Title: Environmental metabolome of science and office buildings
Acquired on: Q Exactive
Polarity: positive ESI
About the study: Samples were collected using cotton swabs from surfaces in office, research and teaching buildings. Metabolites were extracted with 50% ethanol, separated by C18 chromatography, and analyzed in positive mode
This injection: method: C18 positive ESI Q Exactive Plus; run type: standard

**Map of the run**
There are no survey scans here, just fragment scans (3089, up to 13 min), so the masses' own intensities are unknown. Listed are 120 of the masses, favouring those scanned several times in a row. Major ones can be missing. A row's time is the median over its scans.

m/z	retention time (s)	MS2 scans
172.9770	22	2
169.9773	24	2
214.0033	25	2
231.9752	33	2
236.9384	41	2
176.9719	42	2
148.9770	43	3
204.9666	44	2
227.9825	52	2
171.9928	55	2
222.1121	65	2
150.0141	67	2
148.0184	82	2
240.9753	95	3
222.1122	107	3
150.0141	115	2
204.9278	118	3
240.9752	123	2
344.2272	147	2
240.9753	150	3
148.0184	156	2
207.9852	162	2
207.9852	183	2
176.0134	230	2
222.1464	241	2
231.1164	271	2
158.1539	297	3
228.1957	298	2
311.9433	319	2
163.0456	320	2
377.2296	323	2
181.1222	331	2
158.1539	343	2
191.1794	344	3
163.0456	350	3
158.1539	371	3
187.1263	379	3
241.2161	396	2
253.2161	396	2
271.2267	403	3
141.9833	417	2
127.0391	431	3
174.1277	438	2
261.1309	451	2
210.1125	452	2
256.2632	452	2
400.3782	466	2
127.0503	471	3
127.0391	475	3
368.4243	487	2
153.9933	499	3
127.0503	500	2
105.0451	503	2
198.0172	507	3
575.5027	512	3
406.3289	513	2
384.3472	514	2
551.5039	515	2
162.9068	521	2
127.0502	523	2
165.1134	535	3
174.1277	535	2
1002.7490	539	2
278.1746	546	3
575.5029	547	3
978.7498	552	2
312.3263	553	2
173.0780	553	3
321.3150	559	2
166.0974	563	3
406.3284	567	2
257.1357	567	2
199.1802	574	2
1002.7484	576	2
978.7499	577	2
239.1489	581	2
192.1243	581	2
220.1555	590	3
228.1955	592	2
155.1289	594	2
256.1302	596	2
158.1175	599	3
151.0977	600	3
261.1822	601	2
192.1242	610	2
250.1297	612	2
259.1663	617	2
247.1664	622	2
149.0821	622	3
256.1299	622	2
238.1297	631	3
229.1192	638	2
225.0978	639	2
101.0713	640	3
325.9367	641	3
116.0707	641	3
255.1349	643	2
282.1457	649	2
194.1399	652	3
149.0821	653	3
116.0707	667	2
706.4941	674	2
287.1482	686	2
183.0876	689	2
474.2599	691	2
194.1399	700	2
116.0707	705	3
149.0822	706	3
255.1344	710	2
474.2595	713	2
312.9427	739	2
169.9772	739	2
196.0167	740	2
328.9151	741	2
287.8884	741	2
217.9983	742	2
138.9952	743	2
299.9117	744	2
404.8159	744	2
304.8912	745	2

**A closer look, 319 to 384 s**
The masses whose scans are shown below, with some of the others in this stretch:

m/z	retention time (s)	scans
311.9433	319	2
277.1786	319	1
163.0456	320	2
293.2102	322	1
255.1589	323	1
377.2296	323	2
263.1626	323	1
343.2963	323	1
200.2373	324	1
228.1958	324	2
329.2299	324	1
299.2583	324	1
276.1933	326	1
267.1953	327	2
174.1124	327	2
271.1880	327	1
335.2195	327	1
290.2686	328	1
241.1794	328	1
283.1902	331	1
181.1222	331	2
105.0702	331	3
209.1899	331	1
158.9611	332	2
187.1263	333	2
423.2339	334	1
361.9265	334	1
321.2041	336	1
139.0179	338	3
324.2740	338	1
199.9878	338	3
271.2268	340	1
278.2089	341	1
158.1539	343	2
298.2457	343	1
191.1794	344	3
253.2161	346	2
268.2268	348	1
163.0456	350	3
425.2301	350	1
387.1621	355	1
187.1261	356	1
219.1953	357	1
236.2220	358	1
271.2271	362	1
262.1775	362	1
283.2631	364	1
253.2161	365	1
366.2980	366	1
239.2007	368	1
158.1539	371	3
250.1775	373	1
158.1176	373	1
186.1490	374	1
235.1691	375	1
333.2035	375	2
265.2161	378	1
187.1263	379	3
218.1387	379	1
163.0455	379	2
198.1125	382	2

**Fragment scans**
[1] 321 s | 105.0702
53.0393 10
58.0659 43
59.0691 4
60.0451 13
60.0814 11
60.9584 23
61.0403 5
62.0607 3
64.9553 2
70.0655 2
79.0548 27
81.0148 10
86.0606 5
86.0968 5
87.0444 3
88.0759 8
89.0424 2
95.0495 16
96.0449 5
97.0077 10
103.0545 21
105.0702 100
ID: By mass alone: 103.0545 C8H7+, 79.0548 C6H7+.

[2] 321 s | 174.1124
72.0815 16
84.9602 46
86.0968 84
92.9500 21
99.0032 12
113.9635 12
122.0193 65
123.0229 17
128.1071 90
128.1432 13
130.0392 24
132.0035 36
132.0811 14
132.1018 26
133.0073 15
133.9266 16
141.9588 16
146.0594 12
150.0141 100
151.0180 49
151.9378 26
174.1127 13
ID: Ion C8H16NO3+, likely [M+H]+ of C8H15NO3; structure open.

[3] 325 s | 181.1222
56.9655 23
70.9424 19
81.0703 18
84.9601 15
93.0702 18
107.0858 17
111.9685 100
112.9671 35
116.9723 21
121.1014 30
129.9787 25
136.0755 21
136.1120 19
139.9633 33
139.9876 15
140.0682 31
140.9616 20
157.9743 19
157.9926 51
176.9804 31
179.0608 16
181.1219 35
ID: Ion C11H17O2+, likely [M+H]+ of C11H16O2; structure open. Some main peaks are unassigned, so the spectrum may be mixed.

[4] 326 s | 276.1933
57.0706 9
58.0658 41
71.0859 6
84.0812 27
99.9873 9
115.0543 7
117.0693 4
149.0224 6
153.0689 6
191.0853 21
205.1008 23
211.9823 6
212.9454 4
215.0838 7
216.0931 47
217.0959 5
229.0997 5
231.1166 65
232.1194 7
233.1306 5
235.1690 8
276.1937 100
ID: Composition C15H27NNaO2+; not identified further. Another ion of the same compound would help confirm this.

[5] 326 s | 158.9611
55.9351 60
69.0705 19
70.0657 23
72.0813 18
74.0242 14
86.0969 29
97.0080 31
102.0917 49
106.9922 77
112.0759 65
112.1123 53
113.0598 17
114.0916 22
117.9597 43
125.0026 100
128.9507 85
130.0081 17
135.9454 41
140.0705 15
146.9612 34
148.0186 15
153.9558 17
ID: Reads as iron adduct ion (FeC3H5NO3+).

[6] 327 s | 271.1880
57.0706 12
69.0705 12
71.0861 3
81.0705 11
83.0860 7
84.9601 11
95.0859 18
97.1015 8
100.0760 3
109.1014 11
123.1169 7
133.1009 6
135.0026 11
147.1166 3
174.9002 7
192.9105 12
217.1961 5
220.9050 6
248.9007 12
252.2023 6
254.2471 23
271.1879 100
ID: By mass alone: 71.0861 C5H11+, 69.0705 C5H9+, 57.0706 C4H9+.

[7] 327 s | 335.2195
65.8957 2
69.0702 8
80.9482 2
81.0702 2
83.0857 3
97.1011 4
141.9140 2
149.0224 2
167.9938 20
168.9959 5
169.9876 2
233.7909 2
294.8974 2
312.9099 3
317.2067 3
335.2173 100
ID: By mass alone: 97.1011 C7H13+, 83.0857 C6H11+, 81.0702 C6H9+, 69.0702 C5H9+.

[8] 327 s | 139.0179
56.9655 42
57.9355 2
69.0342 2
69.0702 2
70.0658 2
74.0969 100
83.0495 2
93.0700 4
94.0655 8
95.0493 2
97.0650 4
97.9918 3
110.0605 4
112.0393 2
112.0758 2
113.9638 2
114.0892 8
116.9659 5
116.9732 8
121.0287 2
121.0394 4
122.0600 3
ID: No confident match or formula.

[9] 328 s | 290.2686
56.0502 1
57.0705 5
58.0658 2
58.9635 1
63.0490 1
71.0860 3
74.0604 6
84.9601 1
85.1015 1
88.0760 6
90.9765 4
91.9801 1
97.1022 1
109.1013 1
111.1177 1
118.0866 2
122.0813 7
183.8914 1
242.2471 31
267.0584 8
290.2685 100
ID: Ion C16H36NO3+, likely [M+H]+ of C16H35NO3; structure open.

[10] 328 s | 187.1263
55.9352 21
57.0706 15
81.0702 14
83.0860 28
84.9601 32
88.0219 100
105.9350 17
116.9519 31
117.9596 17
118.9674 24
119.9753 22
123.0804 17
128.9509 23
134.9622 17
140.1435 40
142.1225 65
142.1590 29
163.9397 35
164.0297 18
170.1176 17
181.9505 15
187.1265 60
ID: Tentative composition C9H19N2S+. This spectrum alone may not be enough to confirm it. Some main peaks are unassigned, so the spectrum may be mixed.

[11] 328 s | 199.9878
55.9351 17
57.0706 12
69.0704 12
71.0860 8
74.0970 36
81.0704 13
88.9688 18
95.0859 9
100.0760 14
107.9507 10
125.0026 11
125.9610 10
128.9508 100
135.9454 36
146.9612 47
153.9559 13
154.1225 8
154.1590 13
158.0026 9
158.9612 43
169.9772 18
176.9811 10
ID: Likely inorganic or metal-containing ion.

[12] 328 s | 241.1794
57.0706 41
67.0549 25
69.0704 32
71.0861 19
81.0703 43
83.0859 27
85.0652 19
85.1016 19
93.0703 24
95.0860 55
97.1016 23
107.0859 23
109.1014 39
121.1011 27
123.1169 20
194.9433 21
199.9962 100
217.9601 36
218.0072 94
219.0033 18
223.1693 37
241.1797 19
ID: Composition C14H25O3+; not identified further. This scan alone may not settle the call.
Annotated peaks:
  57.0706: C4H9+
  67.0549: C5H7+
  69.0704: C5H9+
  71.0861: C5H11+
  81.0703: C6H9+
  83.0859: C6H11+
  85.0652: C5H9O+
  85.1016: C6H13+
  93.0703: C7H9+
  95.0860: C7H11+
  97.1016: C7H13+
  107.0859: C8H11+
  109.1014: C8H13+
  121.1011: C9H13+
  123.1169: C9H15+
  223.1693: C14H23O2+ (loss of H2O)
  241.1797: C14H25O3+ (precursor)

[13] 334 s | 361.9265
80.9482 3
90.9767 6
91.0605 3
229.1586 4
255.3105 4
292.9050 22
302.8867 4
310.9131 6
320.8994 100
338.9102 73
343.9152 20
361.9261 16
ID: Likely inorganic or metal-containing ion.

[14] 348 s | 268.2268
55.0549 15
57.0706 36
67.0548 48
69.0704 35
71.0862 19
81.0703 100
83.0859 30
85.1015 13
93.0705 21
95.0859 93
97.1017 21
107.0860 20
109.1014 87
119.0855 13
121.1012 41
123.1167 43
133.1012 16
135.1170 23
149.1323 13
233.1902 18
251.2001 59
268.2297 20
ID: Composition C16H30NO2+; not identified further.
Annotated peaks:
  55.0549: C4H7+
  57.0706: C4H9+
  67.0548: C5H7+
  69.0704: C5H9+
  71.0862: C5H11+
  81.0703: C6H9+
  83.0859: C6H11+
  85.1015: C6H13+
  93.0705: C7H9+
  95.0859: C7H11+
  97.1017: C7H13+
  107.0860: C8H11+
  109.1014: C8H13+
  119.0855: C9H11+
  121.1012: C9H13+
  123.1167: C9H15+
  133.1012: C10H13+
  135.1170: C10H15+
  149.1323: C11H17+
  233.1902: C16H25O+ (loss of H2O + NH3)
  251.2001: C16H27O2+ (loss of NH3)
  268.2297: C16H30NO2+ (precursor)

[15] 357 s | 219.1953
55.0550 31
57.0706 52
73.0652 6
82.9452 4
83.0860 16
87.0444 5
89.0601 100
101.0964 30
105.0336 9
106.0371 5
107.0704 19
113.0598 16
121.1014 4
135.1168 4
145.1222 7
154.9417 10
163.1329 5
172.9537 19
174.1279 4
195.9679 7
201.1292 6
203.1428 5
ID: Composition C12H27O3+; not identified further. Class: Organooxygen compounds.
Annotated peaks:
  55.0550: C4H7+
  57.0706: C4H9+
  73.0652: C4H9O+
  83.0860: C6H11+
  87.0444: C4H7O2+
  101.0964: C6H13O+
  107.0704: C4H11O3+
  121.1014: C9H13+
  135.1168: C10H15+
  145.1222: C8H17O2+ (loss of C4H10O)
  163.1329: C8H19O3+ (loss of C4H8)

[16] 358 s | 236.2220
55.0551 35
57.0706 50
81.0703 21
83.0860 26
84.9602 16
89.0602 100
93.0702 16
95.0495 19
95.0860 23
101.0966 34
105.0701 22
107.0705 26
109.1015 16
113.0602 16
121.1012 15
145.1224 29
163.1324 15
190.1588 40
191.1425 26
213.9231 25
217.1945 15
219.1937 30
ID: Ion C12H30NO3+, likely [M+NH4]+ of C12H26O3; structure open. Class: Organooxygen compounds.
Annotated peaks:
  55.0551: C4H7+
  57.0706: C4H9+
  81.0703: C6H9+
  83.0860: C6H11+
  93.0702: C7H9+
  95.0860: C7H11+
  101.0966: C6H13O+
  107.0705: C4H11O3+
  109.1015: C8H13+
  121.1012: C9H13+
  163.1324: C8H19O3+ (loss of C4H11N)
Candidates for C12H26O3 [M+NH4]+, with the chance of each:
  1-[2-(2-butoxyethoxy)ethoxy]butane, CCCCOCCOCCOCCCC: 0.49
  other: 0.51

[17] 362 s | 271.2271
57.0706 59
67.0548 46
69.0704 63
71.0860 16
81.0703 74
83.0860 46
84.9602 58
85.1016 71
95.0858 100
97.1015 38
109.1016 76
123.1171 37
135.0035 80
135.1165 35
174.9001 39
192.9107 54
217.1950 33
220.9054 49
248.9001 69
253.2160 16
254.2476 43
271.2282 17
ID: Composition C16H31O3+; not identified further.
Annotated peaks:
  57.0706: C4H9+
  67.0548: C5H7+
  69.0704: C5H9+
  71.0860: C5H11+
  81.0703: C6H9+
  83.0860: C6H11+
  85.1016: C6H13+
  95.0858: C7H11+
  97.1015: C7H13+
  109.1016: C8H13+
  123.1171: C9H15+
  135.1165: C10H15+
  217.1950: C16H25+ (loss of 3 H2O)
  253.2160: C16H29O2+ (loss of H2O)
  271.2282: C16H31O3+ (precursor)

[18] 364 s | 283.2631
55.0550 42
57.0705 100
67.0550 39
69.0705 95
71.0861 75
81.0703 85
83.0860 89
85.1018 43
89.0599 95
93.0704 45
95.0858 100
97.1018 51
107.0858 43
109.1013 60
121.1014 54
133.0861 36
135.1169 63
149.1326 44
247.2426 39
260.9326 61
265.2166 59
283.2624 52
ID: Ion C18H35O2+, likely [M+H]+ of C18H34O2; structure open.
Annotated peaks:
  55.0550: C4H7+
  57.0705: C4H9+
  67.0550: C5H7+
  69.0705: C5H9+
  71.0861: C5H11+
  81.0703: C6H9+
  83.0860: C6H11+
  85.1018: C6H13+
  93.0704: C7H9+
  95.0858: C7H11+
  97.1018: C7H13+
  107.0858: C8H11+
  109.1013: C8H13+
  121.1014: C9H13+
  135.1169: C10H15+
  149.1326: C11H17+
  247.2426: C18H31+ (loss of 2 H2O)
  283.2624: C18H35O2+ (precursor)

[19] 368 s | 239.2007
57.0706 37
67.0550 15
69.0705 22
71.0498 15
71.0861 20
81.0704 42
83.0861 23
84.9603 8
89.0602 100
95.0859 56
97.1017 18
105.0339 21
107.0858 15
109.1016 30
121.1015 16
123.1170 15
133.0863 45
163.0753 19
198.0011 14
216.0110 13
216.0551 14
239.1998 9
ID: Ion C15H27O2+, likely [M+H]+ of C15H26O2; structure open.
Annotated peaks:
  57.0706: C4H9+
  67.0550: C5H7+
  69.0705: C5H9+
  71.0498: C4H7O+
  71.0861: C5H11+
  81.0704: C6H9+
  83.0861: C6H11+
  95.0859: C7H11+
  97.1017: C7H13+
  107.0858: C8H11+
  109.1016: C8H13+
  121.1015: C9H13+
  123.1170: C9H15+
  239.1998: C15H27O2+ (precursor)

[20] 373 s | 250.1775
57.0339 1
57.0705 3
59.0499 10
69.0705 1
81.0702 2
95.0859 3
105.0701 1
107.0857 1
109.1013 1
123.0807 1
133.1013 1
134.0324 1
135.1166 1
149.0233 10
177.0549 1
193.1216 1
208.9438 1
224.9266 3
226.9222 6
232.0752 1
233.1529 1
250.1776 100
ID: Composition C13H25NNaO2+; not identified further. Another ion of the same compound would help confirm this.
Annotated peaks:
  57.0339: C3H5O+
  57.0705: C4H9+
  59.0499: C3H7O+
  69.0705: C5H9+
  81.0702: C6H9+
  95.0859: C7H11+
  105.0701: C8H9+
  107.0857: C8H11+
  109.1013: C8H13+
  123.0807: C8H11O+
  133.1013: C10H13+
  135.1166: C10H15+
  250.1776: C13H25NNaO2+ (precursor)

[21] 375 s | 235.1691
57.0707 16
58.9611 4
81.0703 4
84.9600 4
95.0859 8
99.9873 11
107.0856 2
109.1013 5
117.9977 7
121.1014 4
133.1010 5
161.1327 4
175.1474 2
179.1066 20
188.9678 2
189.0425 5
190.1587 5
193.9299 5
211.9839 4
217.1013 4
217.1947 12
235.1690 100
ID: Ion C15H23O2+, likely [M+H]+ of C15H22O2; structure open.
Annotated peaks:
  57.0707: C4H9+
  81.0703: C6H9+
  95.0859: C7H11+
  107.0856: C8H11+
  109.1013: C8H13+
  121.1014: C9H13+
  133.1010: C10H13+
  161.1327: C12H17+ (loss of C3H6O2)
  179.1066: C11H15O2+ (loss of C4H8)
  235.1690: C15H23O2+ (precursor)

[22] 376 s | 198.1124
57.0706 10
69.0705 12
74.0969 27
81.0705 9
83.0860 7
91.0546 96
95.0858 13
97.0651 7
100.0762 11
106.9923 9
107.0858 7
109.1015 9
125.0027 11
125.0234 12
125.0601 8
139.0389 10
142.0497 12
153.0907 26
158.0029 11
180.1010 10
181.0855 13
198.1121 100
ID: Composition C10H16NO3+; not identified further.
Annotated peaks:
  57.0706: C4H9+
  69.0705: C5H9+
  74.0969: C4H12N+
  81.0705: C6H9+
  83.0860: C6H11+
  91.0546: C7H7+
  95.0858: C7H11+
  97.0651: C6H9O+
  100.0762: C5H10NO+ (loss of C5H6O2)
  107.0858: C8H11+ (loss of C2H5NO3)
  109.1015: C8H13+ (loss of C2H3NO3)
  125.0234: C6H5O3+ (loss of C4H11N)
  125.0601: C7H9O2+ (loss of C3H7NO)
  139.0389: C7H7O3+ (loss of C3H9N)
  142.0497: C6H8NO3+ (loss of C4H8)
  153.0907: C9H13O2+ (loss of CH3NO)
  181.0855: C10H13O3+ (loss of NH3)
  198.1121: C10H16NO3+ (precursor)

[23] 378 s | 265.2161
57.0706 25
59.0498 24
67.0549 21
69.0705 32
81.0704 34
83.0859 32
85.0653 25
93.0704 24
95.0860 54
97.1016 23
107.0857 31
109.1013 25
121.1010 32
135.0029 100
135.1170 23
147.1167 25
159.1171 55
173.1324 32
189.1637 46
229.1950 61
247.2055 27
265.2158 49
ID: Composition C17H29O2+; not identified further.
Annotated peaks:
  57.0706: C4H9+
  59.0498: C3H7O+
  67.0549: C5H7+
  69.0705: C5H9+
  81.0704: C6H9+
  83.0859: C6H11+
  85.0653: C5H9O+
  93.0704: C7H9+
  95.0860: C7H11+
  97.1016: C7H13+
  107.0857: C8H11+
  109.1013: C8H13+
  121.1010: C9H13+
  135.1170: C10H15+
  147.1167: C11H15+
  189.1637: C14H21+ (loss of C3H8O2)
  229.1950: C17H25+ (loss of 2 H2O)
  247.2055: C17H27O+ (loss of H2O)
  265.2158: C17H29O2+ (precursor)

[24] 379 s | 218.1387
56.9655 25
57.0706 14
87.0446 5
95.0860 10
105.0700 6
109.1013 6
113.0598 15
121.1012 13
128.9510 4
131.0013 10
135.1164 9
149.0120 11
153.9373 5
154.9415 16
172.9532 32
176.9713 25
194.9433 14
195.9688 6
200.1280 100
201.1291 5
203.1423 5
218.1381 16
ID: Composition C10H20NO4+; not identified further.
Annotated peaks:
  57.0706: C4H9+
  87.0446: C4H7O2+
  95.0860: C7H11+
  105.0700: C8H9+
  109.1013: C8H13+
  113.0598: C6H9O2+
  121.1012: C9H13+
  200.1280: C10H18NO3+ (loss of H2O)
  218.1381: C10H20NO4+ (precursor)

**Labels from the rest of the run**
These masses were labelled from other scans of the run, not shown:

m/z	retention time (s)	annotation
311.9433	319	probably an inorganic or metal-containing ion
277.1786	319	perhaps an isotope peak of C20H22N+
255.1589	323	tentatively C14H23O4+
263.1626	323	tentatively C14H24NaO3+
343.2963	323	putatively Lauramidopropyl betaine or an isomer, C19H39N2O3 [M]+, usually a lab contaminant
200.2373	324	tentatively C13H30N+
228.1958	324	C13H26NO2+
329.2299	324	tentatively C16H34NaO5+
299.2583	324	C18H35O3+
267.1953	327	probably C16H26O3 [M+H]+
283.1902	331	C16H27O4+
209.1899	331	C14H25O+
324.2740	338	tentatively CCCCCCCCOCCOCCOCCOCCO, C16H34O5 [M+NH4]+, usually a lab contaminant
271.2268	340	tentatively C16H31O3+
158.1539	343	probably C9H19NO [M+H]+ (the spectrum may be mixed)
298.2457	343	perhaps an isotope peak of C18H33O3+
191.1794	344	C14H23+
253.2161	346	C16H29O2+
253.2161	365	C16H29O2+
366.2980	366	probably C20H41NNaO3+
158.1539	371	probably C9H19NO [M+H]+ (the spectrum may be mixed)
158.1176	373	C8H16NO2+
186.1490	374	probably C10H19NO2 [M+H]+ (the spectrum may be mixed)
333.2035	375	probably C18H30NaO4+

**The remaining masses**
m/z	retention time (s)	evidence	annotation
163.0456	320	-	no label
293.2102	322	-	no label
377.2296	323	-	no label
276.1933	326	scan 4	probably C15H27NNaO2+
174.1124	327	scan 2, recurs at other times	probably C8H15NO3 [M+H]+ (perhaps background, or a peak's tail)
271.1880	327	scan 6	no label
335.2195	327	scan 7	no label
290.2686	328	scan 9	probably C16H35NO3 [M+H]+
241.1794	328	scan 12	probably C14H25O3+
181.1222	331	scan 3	probably C11H16O2 [M+H]+ (the spectrum may be mixed)
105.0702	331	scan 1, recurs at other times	no label (perhaps background, or a peak's tail)
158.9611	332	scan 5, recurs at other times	probably an iron adduct ion (perhaps background, or a peak's tail)
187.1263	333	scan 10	tentatively C9H19N2S+ (the spectrum may be mixed)
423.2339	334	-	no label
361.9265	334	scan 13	probably an inorganic or metal-containing ion
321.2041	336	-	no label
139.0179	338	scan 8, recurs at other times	no label (perhaps background, or a peak's tail)
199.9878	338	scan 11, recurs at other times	probably an inorganic or metal-containing ion (perhaps background, or a peak's tail)
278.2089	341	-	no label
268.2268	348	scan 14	C16H30NO2+
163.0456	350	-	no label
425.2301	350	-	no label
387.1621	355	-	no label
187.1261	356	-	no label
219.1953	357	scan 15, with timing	probably [M+H]+ of the molecule that gives 236.2220 (C12H26O3)
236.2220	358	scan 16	probably C12H26O3 [M+NH4]+
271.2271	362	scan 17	C16H31O3+
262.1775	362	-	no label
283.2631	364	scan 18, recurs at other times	probably C18H34O2 [M+H]+ (perhaps background, or a peak's tail)
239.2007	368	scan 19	probably C15H26O2 [M+H]+
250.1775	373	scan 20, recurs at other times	probably C13H25NNaO2+ (perhaps background, or a peak's tail)
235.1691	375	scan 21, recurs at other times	probably C15H22O2 [M+H]+ (perhaps background, or a peak's tail)
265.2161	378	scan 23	C17H29O2+
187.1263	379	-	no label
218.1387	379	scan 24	C10H20NO4+
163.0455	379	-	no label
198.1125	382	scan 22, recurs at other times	C10H16NO3+ (perhaps background, or a peak's tail)

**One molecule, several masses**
- At 358 s, 2 masses probably come from one molecule, C12H26O3: 236.2220 [M+NH4]+ and 219.1953 [M+H]+.